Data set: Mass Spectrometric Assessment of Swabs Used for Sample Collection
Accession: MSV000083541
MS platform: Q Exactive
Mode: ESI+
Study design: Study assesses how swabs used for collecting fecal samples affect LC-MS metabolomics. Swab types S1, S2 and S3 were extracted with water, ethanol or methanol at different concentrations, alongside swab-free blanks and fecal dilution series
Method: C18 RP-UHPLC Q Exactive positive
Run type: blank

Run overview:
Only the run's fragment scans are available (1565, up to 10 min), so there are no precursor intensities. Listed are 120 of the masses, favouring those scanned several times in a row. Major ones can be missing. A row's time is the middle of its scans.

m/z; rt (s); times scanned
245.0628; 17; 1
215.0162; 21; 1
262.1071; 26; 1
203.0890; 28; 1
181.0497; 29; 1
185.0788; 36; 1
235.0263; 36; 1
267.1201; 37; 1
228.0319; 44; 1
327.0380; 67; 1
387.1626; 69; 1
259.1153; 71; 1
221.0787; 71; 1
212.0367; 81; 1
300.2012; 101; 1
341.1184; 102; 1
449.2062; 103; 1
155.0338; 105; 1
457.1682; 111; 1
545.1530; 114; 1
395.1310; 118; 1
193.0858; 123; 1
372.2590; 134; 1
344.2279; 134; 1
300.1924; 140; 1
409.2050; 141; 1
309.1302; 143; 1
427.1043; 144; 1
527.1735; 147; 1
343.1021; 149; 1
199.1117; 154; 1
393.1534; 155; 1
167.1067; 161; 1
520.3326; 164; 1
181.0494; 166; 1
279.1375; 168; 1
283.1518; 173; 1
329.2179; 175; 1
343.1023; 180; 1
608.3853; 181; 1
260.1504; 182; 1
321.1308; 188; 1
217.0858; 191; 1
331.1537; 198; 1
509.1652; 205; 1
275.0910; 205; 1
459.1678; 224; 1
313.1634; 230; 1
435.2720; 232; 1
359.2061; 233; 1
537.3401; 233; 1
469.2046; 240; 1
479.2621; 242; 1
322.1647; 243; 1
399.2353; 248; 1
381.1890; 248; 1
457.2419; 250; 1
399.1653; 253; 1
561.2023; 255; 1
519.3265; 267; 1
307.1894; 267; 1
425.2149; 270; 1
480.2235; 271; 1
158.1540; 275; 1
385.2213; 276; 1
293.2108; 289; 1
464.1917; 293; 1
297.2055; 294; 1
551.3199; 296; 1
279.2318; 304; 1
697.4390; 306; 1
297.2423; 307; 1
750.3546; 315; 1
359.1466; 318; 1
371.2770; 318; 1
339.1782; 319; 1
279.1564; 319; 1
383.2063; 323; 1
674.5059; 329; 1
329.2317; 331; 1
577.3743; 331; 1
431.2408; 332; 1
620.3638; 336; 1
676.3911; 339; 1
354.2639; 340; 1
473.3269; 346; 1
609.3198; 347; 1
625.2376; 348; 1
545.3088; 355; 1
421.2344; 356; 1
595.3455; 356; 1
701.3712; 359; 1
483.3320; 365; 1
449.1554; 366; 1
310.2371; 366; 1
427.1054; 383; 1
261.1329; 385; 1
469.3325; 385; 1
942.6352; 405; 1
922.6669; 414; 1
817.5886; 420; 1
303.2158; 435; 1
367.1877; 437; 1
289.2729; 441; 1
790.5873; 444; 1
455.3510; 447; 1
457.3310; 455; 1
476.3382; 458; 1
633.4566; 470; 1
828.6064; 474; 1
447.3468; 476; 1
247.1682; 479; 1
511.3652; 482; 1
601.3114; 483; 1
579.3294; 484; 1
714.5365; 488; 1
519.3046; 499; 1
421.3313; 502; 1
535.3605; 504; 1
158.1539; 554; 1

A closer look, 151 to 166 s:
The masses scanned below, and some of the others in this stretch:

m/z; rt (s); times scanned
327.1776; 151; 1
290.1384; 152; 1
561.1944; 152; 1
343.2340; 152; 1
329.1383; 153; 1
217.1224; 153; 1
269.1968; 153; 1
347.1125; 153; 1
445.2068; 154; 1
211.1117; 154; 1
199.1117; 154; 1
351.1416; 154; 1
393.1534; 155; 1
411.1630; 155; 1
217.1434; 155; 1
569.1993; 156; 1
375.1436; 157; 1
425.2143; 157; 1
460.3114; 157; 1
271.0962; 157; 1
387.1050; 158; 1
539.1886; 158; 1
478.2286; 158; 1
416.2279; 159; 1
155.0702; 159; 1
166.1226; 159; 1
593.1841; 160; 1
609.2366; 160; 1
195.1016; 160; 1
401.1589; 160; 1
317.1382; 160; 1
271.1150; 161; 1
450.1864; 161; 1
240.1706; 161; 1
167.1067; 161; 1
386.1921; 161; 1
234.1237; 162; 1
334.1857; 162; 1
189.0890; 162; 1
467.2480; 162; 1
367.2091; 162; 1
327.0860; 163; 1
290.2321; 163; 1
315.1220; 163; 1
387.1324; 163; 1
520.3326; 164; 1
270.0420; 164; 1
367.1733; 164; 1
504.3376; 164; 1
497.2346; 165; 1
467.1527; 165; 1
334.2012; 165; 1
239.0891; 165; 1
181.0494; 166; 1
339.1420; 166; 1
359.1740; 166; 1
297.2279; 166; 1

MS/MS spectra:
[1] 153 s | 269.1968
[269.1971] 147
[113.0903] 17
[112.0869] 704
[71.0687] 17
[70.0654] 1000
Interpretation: Ion formula probably C13H25N4O2+. Estimated probability 0.71.
Fragment ions: m/z 269.1971 C13H25N4O2+ precursor; m/z 112.0869 C5H10N3+; m/z 70.0654 C4H8N+

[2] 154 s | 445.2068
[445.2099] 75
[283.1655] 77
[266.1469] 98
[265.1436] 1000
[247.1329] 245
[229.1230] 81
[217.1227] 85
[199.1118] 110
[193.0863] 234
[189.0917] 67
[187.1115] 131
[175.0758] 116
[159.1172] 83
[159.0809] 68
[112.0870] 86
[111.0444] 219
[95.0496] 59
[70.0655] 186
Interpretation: Mass differences fit C6H12O6 to 265.1436. By mass alone: 159.1172 C12H15+, 112.0870 C5H10N3+, 111.0444 C6H7O2+, 95.0496 C6H7O+, 70.0655 C4H8N+.

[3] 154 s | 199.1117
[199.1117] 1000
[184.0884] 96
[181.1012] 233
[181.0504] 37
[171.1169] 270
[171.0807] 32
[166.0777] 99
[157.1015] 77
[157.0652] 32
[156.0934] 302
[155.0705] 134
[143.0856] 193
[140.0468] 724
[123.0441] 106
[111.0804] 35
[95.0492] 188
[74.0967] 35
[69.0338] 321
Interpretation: Composition C14H15O+; not identified further. Estimated probability 1.00.
Fragment ions: m/z 199.1117 C14H15O+ precursor; m/z 184.0884 C13H12O+•; m/z 181.1012 C14H13+ loss of H2O; m/z 171.1169 C13H15+ loss of CO; m/z 171.0807 C12H11O+ loss of C2H4; m/z 166.0777 C13H10+•; m/z 157.1015 C12H13+ loss of C2H2O; m/z 157.0652 C11H9O+ loss of C3H6; m/z 156.0934 C12H12+•; m/z 143.0856 C11H11+ loss of C3H4O; m/z 111.0804 C7H11O+ loss of C7H4; m/z 95.0492 C6H7O+; m/z 69.0338 C4H5O+

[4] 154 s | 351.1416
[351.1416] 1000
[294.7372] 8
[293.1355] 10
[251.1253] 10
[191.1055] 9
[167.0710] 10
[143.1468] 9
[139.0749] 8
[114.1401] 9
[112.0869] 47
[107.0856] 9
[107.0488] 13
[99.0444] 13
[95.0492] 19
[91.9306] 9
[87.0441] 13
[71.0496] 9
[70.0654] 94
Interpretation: By mass alone: 167.0710 C9H11O3+, 112.0869 C5H10N3+, 107.0856 C8H11+, 99.0444 C5H7O2+, 95.0492 C6H7O+, 87.0441 C4H7O2+, 71.0496 C4H7O+, 70.0654 C4H8N+.

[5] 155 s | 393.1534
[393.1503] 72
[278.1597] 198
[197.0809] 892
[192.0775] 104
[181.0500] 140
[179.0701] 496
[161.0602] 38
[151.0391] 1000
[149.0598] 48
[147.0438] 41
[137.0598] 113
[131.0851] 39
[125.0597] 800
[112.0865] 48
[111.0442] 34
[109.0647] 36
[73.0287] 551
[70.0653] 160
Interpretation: The ion at 197.0809 would be the monomer if this is a proton-bound dimer. By mass alone: 125.0597 C7H9O2+, 73.0287 C3H5O2+, 70.0653 C4H8N+. Candidate ion formulas, none certain: C14H26N4O7P+, score 0.17.

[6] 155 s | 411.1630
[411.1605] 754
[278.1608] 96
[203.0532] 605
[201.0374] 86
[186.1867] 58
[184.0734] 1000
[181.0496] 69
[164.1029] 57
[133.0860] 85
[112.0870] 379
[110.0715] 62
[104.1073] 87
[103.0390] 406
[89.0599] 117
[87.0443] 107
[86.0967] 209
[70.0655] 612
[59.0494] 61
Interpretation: By mass alone: 133.0860 C6H13O3+, 112.0870 C5H10N3+, 110.0715 C5H8N3+, 104.1073 C5H14NO+, 103.0390 C4H7O3+, 89.0599 C4H9O2+, 87.0443 C4H7O2+, 86.0967 C5H12N+, 70.0655 C4H8N+, 59.0494 C3H7O+.

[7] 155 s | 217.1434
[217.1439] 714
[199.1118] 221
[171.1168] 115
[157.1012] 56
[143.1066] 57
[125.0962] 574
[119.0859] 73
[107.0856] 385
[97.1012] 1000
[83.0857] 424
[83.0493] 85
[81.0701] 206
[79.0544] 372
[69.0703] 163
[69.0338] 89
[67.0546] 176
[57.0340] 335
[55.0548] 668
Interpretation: Tentatively the lipid MG 8:0;O (C11H22O5, [M+H-H2O]+). Estimated probability 0.77.
Fragment ions: m/z 217.1439 C11H21O4+ precursor; m/z 143.1066 C8H15O2+ loss of C3H6O2; m/z 125.0962 C8H13O+ loss of C3H8O3; m/z 119.0859 C9H11+; m/z 107.0856 C8H11+; m/z 97.1012 C7H13+; m/z 83.0857 C6H11+; m/z 83.0493 C5H7O+; m/z 81.0701 C6H9+; m/z 79.0544 C6H7+; m/z 69.0703 C5H9+; m/z 69.0338 C4H5O+; m/z 67.0546 C5H7+; m/z 57.0340 C3H5O+; m/z 55.0548 C4H7+

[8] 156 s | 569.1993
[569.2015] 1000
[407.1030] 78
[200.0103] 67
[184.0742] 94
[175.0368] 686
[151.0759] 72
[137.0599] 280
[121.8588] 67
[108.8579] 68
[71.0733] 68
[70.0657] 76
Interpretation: By mass alone: 151.0759 C9H11O2+, 70.0657 C4H8N+.

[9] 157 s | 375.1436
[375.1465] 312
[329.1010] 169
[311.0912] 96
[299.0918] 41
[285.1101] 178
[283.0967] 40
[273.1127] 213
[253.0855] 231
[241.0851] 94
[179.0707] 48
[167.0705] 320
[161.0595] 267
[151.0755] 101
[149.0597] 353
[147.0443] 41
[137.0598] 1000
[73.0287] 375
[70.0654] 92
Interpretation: Tentatively COc1cc(C2Oc3c(OC)cc(C(=O)CCO)cc3C2CO)ccc1O or a related isomer (C20H22O7, [M+H]+). Estimated probability 0.50.
Fragment ions: m/z 375.1465 C20H23O7+ precursor; m/z 329.1010 C18H17O6+ loss of C2H6O; m/z 311.0912 C18H15O5+; m/z 299.0918 C17H15O5+ loss of C3H8O2; m/z 283.0967 C17H15O4+ loss of C3H8O3; m/z 273.1127 C16H17O4+; m/z 253.0855 C16H13O3+; m/z 241.0851 C15H13O3+; m/z 179.0707 C10H11O3+; m/z 167.0705 C9H11O3+; m/z 161.0595 C10H9O2+; m/z 151.0755 C9H11O2+; m/z 149.0597 C9H9O2+; m/z 147.0443 C9H7O2+; m/z 137.0598 C8H9O2+; m/z 73.0287 C3H5O2+
Chance of each structure: 0.38 COc1cc(C2Oc3c(OC)cc(C(=O)CCO)cc3C2CO)ccc1O as [M+H]+; 0.04 COc1cc(C(O)C(CO)Oc2ccc(C(=O)CCO)cc2OC)ccc1O as [M+H-H2O]+; 0.58 other

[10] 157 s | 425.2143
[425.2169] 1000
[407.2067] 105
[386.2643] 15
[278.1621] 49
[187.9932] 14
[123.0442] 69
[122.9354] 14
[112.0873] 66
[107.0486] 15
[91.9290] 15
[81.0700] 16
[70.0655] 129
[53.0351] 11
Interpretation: By mass alone: 123.0442 C7H7O2+, 81.0700 C6H9+, 70.0655 C4H8N+.

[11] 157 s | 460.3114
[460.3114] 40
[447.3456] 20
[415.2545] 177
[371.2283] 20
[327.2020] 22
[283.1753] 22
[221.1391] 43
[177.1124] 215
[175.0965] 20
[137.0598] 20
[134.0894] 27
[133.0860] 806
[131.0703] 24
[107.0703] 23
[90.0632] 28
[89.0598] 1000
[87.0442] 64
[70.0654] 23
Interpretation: [M+NH4]+ of C20H42O10; best candidate, uncertain: PEG-10EO, CCOCCOCCOCCOCCOCCOCCOCCOCCOCCO. Estimated probability 0.55. Class: Organooxygen compounds.
Fragment ions: m/z 460.3114 C20H46NO10+ precursor; m/z 415.2545 C18H39O10+ loss of C2H7N; m/z 221.1391 C10H21O5+; m/z 177.1124 C8H17O4+; m/z 133.0860 C6H13O3+; m/z 89.0598 C4H9O2+; m/z 87.0442 C4H7O2+
Chance of each structure for C20H42O10 [M+NH4]+: 0.55 PEG-10EO, CCOCCOCCOCCOCCOCCOCCOCCOCCOCCO; 0.45 other

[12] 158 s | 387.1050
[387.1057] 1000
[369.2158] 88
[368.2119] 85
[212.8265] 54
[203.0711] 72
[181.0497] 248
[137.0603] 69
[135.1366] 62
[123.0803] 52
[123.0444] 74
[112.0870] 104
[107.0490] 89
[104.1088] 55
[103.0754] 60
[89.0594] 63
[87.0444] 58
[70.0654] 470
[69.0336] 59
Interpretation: By mass alone: 137.0603 C8H9O2+, 123.0803 C8H11O+, 123.0444 C7H7O2+, 112.0870 C5H10N3+, 107.0490 C7H7O+, 103.0754 C5H11O2+, 89.0594 C4H9O2+, 87.0444 C4H7O2+, 70.0654 C4H8N+, 69.0336 C4H5O+.

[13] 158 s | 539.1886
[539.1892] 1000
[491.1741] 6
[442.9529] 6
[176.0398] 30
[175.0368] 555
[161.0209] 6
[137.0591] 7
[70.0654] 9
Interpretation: Ion formula probably C27H32NaO10+. Estimated probability 0.67.
Fragment ions: m/z 539.1892 C27H32NaO10+ precursor; m/z 175.0368 C8H8NaO3+
Chance of each structure for C27H32O10 [M+Na]+: 0.29 COc1cc(C(O)C(CO)Oc2ccc(C(O)C(CO)c3ccc(O)c(OC)c3)cc2OC)ccc1O; 0.71 other

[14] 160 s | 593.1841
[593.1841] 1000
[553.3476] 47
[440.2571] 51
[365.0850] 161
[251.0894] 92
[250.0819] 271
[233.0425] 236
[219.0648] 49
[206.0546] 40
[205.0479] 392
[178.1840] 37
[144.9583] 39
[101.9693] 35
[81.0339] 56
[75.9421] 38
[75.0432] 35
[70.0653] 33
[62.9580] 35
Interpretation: Likely formula C26H34O14 ([M+Na]+, ion C26H34NaO14+). Estimated probability 0.73.
Fragment ions: m/z 593.1841 C26H34NaO14+ precursor; m/z 365.0850 C15H18NaO9+; m/z 251.0894 C11H16NaO5+; m/z 250.0819 C11H15NaO5+•; m/z 233.0425 C10H10NaO5+; m/z 219.0648 C12H11O4+; m/z 206.0546 C9H11NaO4+•; m/z 205.0479 C9H10NaO4+; m/z 81.0339 C5H5O+; m/z 75.0432 C3H7O2+

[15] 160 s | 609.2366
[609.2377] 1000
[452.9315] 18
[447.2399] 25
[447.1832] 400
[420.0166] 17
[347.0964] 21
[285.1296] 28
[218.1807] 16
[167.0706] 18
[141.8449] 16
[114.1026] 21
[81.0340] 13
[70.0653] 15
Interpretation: Ion formula probably C24H42NaO16+. Estimated probability 0.79.
Fragment ions: m/z 609.2377 C24H42NaO16+ precursor; m/z 447.1832 C18H32NaO11+; m/z 167.0706 C9H11O3+
Chance of each structure for C24H42O16 [M+Na]+: 0.06 C=CCCCCOC1OC(CO)C(O)C(O)C1OC1OC(CO)C(O)C(O)C1OC1OC(CO)C(O)C(O)C1O; 0.06 CC1OC(COC2(C(=O)O)CC(O)C(C)C(C(O)C(O)CO)O2)C(O)C(OC2OC(CO)C(O)C(O)C2O)C1C; 0.88 other

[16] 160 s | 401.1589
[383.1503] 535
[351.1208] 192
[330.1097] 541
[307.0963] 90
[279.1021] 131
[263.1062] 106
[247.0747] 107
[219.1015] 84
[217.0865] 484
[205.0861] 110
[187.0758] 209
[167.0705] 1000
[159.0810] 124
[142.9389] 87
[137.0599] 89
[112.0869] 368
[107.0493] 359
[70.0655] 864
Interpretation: By mass alone: 112.0869 C5H10N3+, 107.0493 C7H7O+, 70.0655 C4H8N+.

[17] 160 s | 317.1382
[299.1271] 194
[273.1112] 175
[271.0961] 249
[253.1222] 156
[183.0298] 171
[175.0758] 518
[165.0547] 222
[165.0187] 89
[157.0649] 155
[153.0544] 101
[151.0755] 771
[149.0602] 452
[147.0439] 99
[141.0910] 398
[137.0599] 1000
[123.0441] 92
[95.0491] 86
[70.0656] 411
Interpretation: Mass differences fit H2O to 299.1271, C2H6O to 271.0961, CH2O2 + H2O to 253.1222. By mass alone: 141.0910 C8H13O2+, 123.0441 C7H7O2+, 95.0491 C6H7O+, 70.0656 C4H8N+.

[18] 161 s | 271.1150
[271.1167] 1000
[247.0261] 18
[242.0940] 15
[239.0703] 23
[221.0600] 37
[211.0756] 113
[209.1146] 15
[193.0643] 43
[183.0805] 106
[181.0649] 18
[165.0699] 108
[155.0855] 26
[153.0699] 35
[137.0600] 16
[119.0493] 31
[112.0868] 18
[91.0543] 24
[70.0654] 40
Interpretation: Likely calcium adduct ion: CaC11H23N2OS+. Estimated probability 0.51.

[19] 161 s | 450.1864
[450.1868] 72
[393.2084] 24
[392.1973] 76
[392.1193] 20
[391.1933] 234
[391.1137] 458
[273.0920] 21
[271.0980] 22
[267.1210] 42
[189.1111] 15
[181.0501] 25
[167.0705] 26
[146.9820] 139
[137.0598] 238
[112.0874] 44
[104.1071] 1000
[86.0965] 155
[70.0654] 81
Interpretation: Probably LPC 9:1;O2, C17H34NO9P, as [M+Na]+. Estimated probability 0.89.
Fragment ions: m/z 450.1868 C17H34NNaO9P+ precursor; m/z 391.1137 C14H25NaO9P+ loss of C3H9N; m/z 267.1210 C12H20NaO5+; m/z 146.9820 C2H5NaO4P+; m/z 137.0598 C8H9O2+; m/z 104.1071 C5H14NO+; m/z 86.0965 C5H12N+; m/z 70.0654 C4H8N+

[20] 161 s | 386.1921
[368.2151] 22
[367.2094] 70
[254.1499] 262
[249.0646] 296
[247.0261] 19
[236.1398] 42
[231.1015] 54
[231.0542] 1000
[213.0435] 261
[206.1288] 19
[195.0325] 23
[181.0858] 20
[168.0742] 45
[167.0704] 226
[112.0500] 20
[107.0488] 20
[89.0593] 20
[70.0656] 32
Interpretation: Composition C17H28N3O7+; not identified further. This scan alone may not settle the call. Some main peaks are unassigned, so the spectrum may be mixed.

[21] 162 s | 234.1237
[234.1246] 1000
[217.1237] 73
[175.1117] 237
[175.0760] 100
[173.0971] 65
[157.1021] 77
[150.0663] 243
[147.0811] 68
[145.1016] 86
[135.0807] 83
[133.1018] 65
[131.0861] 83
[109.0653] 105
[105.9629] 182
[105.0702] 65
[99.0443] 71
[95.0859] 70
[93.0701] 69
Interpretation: By mass alone: 145.1016 C11H13+, 135.0807 C9H11O+, 133.1018 C10H13+, 131.0861 C10H11+, 109.0653 C7H9O+, 105.0702 C8H9+, 99.0443 C5H7O2+, 95.0859 C7H11+, 93.0701 C7H9+.

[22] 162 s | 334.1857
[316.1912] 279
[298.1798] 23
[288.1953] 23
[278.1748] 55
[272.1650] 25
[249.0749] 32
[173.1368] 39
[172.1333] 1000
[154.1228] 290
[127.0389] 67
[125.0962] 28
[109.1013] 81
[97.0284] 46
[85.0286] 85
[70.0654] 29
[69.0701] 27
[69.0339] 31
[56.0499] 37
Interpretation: Likely formula C15H27NO7 ([M+H]+, ion C15H28NO7+). Estimated probability 0.84.
Fragment ions: m/z 172.1333 C9H18NO2+; m/z 154.1228 C9H16NO+; m/z 127.0389 C6H7O3+; m/z 109.1013 C8H13+; m/z 97.0284 C5H5O2+; m/z 85.0286 C4H5O2+

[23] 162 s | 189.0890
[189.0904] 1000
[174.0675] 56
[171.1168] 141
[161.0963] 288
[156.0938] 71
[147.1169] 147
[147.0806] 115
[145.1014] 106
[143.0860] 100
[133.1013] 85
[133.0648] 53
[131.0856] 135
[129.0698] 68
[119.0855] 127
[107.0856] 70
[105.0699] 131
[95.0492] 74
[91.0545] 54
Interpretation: By mass alone: 133.1013 C10H13+, 129.0698 C10H9+, 119.0855 C9H11+, 107.0856 C8H11+, 105.0699 C8H9+, 95.0492 C6H7O+, 91.0545 C7H7+.

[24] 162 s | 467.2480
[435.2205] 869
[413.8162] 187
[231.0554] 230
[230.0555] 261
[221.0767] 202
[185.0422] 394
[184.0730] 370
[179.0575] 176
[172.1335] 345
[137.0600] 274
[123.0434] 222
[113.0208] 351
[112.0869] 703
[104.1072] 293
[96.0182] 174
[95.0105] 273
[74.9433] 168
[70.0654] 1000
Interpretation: By mass alone: 172.1335 C9H18NO2+, 112.0869 C5H10N3+, 104.1072 C5H14NO+, 70.0654 C4H8N+.

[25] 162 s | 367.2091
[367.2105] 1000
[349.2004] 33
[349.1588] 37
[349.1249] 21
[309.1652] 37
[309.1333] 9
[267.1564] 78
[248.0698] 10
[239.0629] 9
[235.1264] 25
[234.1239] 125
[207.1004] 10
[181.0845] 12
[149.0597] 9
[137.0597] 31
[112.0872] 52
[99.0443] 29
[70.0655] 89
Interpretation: By mass alone: 112.0872 C5H10N3+, 99.0443 C5H7O2+, 70.0655 C4H8N+.

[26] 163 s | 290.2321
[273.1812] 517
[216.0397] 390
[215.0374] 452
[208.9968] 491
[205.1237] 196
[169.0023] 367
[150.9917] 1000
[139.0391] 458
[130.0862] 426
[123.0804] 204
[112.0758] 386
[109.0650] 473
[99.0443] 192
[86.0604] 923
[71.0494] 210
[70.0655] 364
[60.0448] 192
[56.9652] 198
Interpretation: By mass alone: 130.0862 C6H12NO2+, 86.0604 C4H8NO+, 71.0494 C4H7O+, 70.0655 C4H8N+, 60.0448 C2H6NO+.

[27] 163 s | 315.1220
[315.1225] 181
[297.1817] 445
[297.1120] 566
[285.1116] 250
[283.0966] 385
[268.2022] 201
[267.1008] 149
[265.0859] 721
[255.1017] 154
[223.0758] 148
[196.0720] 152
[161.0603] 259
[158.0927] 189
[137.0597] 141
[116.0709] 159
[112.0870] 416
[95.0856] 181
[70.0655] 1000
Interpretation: Mass differences fit H2O to 297.1120, CH2O to 285.1116, CH4O to 283.0966, C2H4O2 to 255.1017. By mass alone: 158.0927 C6H12N3O2+, 116.0709 C5H10NO2+, 112.0870 C5H10N3+, 95.0856 C7H11+, 70.0655 C4H8N+.

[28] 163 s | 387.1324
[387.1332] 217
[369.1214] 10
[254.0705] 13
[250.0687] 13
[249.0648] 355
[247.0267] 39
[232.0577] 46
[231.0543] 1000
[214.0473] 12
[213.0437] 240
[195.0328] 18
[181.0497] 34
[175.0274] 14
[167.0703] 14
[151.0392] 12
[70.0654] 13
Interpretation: Candidate ion formulas, none certain: C15H23N4O6S+, score 0.09.

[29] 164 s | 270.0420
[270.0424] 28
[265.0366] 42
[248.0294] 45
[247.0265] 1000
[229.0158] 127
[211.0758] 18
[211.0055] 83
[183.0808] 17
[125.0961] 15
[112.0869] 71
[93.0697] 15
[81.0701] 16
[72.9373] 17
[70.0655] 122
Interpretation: Reads as metal adduct ion. Estimated probability 0.51.

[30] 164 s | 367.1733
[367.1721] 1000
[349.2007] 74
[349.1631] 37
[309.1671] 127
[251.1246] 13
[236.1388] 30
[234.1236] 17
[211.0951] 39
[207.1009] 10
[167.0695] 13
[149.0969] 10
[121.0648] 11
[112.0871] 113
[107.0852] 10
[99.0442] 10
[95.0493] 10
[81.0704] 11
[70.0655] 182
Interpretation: Mass differences fit H2O to 349.1631. By mass alone: 149.0969 C10H13O+, 121.0648 C8H9O+, 112.0871 C5H10N3+, 107.0852 C8H11+, 99.0442 C5H7O2+, 95.0493 C6H7O+, 81.0704 C6H9+, 70.0655 C4H8N+. Candidate ion formulas, none certain: C15H23N6O5+, score 0.09.

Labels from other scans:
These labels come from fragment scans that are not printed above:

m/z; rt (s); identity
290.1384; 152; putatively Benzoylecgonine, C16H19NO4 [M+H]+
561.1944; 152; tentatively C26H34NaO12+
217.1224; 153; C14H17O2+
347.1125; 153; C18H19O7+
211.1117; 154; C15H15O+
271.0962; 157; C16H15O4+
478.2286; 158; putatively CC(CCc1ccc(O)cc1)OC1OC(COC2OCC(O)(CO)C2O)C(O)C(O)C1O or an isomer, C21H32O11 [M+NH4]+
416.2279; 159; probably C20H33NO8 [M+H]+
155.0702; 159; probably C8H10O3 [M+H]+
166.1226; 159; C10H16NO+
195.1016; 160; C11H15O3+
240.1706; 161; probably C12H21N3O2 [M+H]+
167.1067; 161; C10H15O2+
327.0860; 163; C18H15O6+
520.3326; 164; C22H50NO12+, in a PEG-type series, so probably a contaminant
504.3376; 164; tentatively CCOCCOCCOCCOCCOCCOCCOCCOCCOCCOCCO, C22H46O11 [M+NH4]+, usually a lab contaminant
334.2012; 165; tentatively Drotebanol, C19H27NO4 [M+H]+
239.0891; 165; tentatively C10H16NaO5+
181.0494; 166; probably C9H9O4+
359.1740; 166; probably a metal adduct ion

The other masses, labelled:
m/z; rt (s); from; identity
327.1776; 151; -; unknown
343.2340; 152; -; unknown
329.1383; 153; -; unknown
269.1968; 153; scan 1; tentatively C13H25N4O2+
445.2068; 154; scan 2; unknown
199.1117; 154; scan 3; C14H15O+
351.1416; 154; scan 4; unknown
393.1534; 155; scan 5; unknown
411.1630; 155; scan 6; unknown
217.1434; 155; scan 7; tentatively MG 8:0;O, C11H22O5 [M+H-H2O]+
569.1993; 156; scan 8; unknown
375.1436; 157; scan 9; tentatively COc1cc(C2Oc3c(OC)cc(C(=O)CCO)cc3C2CO)ccc1O or an isomer, C20H22O7 [M+H]+
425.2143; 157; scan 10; unknown
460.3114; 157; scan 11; tentatively PEG-10EO, C20H42O10 [M+NH4]+, usually a lab contaminant
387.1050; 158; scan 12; unknown
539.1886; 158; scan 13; tentatively C27H32NaO10+
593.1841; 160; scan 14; probably C26H34O14 [M+Na]+
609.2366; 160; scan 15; tentatively C24H42NaO16+
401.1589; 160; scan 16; unknown
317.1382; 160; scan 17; unknown
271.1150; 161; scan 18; probably a calcium adduct ion
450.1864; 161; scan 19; likely LPC 9:1;O2, C17H34NO9P [M+Na]+
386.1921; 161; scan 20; probably C17H28N3O7+ (the spectrum may be mixed)
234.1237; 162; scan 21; unknown
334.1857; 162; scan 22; probably C15H27NO7 [M+H]+
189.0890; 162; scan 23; unknown
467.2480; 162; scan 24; unknown
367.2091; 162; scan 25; unknown
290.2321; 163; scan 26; unknown
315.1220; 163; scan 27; unknown
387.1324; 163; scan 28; unknown
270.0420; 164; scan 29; probably a metal adduct ion
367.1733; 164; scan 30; unknown
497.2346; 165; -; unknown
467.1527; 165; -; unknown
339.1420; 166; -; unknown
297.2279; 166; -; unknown